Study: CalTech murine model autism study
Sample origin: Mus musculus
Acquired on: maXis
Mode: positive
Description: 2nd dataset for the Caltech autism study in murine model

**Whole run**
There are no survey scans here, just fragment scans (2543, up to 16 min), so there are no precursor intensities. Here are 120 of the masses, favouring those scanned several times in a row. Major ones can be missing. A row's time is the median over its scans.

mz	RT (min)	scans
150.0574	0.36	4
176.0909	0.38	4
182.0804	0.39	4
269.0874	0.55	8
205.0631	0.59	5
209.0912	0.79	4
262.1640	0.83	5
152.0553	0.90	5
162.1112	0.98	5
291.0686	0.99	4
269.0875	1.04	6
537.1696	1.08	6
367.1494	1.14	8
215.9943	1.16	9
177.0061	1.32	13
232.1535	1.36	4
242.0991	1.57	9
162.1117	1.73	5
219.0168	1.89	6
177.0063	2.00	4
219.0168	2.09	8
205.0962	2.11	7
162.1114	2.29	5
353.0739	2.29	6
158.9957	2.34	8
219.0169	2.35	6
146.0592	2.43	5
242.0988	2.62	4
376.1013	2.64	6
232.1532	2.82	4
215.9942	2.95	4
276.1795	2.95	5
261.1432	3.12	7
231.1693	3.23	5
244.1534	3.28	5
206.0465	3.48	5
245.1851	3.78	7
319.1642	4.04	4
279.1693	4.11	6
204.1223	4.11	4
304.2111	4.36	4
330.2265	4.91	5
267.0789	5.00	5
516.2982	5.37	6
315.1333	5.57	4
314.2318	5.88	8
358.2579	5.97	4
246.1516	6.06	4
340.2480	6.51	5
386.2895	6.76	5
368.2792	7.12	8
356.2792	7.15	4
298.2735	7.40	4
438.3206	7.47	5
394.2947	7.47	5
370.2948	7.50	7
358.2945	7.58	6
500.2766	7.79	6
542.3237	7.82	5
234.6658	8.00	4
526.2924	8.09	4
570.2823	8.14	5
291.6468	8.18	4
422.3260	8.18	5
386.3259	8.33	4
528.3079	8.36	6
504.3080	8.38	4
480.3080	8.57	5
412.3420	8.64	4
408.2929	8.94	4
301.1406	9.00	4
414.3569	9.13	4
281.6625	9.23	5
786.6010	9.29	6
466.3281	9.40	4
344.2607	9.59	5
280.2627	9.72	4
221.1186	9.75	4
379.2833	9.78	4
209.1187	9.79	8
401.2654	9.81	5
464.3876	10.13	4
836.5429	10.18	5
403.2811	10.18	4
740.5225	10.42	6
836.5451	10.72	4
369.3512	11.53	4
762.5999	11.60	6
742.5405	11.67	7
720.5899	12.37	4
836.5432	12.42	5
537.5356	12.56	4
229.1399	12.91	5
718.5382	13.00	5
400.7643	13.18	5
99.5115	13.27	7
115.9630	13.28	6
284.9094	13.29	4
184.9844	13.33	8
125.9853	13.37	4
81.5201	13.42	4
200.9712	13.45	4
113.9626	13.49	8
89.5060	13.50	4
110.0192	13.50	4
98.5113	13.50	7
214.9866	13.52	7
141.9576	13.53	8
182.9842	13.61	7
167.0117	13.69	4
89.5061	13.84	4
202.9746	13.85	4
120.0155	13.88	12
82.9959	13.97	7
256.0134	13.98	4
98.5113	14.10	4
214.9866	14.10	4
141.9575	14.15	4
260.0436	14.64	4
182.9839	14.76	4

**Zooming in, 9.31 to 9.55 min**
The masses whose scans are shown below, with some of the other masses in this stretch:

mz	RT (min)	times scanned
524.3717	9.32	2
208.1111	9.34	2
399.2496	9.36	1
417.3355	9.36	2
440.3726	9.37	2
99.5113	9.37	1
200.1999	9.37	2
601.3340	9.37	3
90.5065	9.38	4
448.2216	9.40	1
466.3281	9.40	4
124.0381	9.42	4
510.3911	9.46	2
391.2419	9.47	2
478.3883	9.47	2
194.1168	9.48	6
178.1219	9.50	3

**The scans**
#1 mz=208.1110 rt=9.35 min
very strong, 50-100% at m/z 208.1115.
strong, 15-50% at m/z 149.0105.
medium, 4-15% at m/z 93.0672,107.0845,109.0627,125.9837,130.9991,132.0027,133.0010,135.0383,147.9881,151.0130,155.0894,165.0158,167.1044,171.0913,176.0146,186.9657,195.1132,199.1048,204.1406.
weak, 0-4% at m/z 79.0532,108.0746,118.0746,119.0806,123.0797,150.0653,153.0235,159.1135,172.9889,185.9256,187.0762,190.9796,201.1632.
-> Low-mass fragments fit 119.0806 C4H11N2O2+. No formula scored well. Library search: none.

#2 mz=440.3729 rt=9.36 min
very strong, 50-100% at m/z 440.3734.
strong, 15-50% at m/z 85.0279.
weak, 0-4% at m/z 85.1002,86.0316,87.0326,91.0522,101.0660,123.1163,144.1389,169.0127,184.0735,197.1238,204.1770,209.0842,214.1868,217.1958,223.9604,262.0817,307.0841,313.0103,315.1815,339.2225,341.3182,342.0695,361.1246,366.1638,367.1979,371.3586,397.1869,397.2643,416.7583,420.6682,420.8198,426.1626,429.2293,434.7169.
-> Ion formula probably C26H50NO4+.

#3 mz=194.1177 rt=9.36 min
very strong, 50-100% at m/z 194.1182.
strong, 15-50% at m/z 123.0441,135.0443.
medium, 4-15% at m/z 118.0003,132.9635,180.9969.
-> Precursor loses C3H9N to 135.0443. Low-mass fragments fit 123.0441 C7H7O2+. No formula scored well. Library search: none.

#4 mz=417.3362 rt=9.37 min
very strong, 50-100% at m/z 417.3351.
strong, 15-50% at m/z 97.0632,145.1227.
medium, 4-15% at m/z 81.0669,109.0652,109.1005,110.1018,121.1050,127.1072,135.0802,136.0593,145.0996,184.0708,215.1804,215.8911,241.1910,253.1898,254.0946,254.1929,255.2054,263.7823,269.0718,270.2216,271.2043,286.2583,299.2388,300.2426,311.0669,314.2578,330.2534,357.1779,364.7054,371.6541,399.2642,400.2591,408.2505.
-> Low-mass fragments fit 145.0996 C11H13+, 135.0802 C9H11O+, 109.1005 C8H13+. No formula scored well. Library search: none.

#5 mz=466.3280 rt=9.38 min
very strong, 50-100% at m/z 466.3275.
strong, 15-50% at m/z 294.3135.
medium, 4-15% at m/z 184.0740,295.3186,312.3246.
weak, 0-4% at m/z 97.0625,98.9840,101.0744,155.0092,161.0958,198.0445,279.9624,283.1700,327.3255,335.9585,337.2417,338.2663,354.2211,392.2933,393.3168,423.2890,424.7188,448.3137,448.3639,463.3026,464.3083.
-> Tentatively the lipid LPE O-18:1 (C23H48NO6P, [M+H]+).
Fragment ions: 98.9840: H4O4P+; 155.0092: C3H8O5P+; 161.0958: C11H13O+; 294.3135: C20H40N+; 312.3246: C20H42NO+; 327.3255: C21H43O2+; 338.2663: C20H36NO3+; 448.3137: C23H47NO5P+ (loss of H2O); 466.3275: C23H49NO6P+ precursor

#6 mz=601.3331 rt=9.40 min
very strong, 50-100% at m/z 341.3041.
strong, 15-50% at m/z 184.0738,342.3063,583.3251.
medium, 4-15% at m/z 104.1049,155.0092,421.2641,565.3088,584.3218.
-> Tentatively the lipid LPI 18:0 (C27H53O12P, [M+H]+). This scan alone may not settle the call.
Fragment ions: 155.0092: C3H8O5P+; 341.3041: C21H41O3+; 565.3088: C27H50O10P+ (loss of 2 H2O)

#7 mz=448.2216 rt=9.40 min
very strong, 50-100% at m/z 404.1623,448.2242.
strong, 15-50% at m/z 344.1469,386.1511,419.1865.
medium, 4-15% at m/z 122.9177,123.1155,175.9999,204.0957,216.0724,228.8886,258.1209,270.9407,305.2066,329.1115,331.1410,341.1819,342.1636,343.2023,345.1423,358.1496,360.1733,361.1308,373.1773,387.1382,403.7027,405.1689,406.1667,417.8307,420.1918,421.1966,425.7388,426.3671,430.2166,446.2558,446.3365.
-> Low-mass fragments fit 123.1155 C9H15+. No formula scored well. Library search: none.

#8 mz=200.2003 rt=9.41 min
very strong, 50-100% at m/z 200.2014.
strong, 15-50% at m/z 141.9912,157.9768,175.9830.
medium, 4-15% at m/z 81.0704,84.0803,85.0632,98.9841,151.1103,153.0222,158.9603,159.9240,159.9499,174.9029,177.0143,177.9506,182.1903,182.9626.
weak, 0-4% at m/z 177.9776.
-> Ion formula probably C12H26NO+.

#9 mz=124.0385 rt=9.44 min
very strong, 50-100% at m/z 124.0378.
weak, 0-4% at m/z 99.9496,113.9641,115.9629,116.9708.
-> Ion formula C6H6NO2+; adduct and structure open. This scan alone may not settle the call.

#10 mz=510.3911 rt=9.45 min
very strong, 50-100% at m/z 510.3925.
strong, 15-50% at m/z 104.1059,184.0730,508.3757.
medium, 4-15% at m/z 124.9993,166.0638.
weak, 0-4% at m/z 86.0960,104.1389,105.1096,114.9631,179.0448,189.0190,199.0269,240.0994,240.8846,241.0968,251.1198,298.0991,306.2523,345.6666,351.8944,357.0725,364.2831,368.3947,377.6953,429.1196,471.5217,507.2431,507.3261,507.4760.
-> Likely formula C26H56NO6P ([M+H]+, ion C26H57NO6P+). Likely class: Glycerophospholipids.
Fragment ions: 86.0960: C5H12N+; 104.1059: C5H14NO+; 124.9993: C2H6O4P+; 179.0448: C6H12O4P+; 184.0730: C5H15NO4P+; 241.0968: C12H18O3P+; 510.3925: C26H57NO6P+ precursor

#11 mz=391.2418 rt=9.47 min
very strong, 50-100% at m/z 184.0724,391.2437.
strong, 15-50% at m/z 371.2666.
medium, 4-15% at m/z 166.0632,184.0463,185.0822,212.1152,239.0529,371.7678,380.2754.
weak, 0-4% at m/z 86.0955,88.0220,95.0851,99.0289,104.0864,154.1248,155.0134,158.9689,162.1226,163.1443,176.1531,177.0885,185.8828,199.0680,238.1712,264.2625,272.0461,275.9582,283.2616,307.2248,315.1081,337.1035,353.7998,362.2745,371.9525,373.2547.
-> Low-mass fragments fit 162.1226 C6H16N3O2+, 86.0955 C5H12N+. No formula scored well. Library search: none.

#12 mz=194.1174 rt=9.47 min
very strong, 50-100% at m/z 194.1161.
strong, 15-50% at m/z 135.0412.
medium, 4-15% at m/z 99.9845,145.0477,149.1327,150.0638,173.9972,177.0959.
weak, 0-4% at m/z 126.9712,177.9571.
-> Ion formula probably C11H16NO2+.

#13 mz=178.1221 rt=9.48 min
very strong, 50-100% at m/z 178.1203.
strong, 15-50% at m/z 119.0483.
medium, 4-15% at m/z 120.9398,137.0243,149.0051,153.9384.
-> Ion formula C11H16NO+; adduct and structure open.

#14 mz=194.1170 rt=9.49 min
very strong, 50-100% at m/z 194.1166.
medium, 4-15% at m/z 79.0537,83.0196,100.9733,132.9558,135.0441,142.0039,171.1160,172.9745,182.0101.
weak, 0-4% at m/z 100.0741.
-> Ion formula probably C11H16NO2+.

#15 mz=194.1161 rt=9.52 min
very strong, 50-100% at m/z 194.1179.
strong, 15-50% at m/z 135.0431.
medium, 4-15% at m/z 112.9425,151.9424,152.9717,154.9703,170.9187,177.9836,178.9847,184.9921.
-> Ion formula probably C11H16NO2+. This scan alone may not settle the call.

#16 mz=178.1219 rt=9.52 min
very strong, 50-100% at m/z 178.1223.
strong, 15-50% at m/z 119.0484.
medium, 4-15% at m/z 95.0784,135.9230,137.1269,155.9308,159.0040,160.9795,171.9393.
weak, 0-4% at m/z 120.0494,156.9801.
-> Ion formula probably C11H16NO+.

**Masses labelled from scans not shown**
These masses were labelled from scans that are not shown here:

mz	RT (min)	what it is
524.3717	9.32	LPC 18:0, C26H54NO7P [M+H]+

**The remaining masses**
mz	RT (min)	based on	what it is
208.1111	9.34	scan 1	unknown
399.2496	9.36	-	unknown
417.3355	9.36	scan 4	unknown
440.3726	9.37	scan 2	tentatively C26H50NO4+
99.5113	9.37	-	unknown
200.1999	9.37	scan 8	tentatively C12H26NO+
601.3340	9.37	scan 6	tentatively LPI 18:0, C27H53O12P [M+H]+
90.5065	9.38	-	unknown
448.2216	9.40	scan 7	unknown
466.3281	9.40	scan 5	tentatively LPE O-18:1, C23H48NO6P [M+H]+
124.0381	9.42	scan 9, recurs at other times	probably C6H6NO2+ (perhaps background, or a peak's tail)
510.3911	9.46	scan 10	probably C26H56NO6P [M+H]+
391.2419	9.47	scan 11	unknown
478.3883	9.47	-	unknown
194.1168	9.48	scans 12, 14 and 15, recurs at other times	tentatively C11H16NO2+ (perhaps background, or a peak's tail)
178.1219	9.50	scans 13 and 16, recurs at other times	probably C11H16NO+ (perhaps background, or a peak's tail)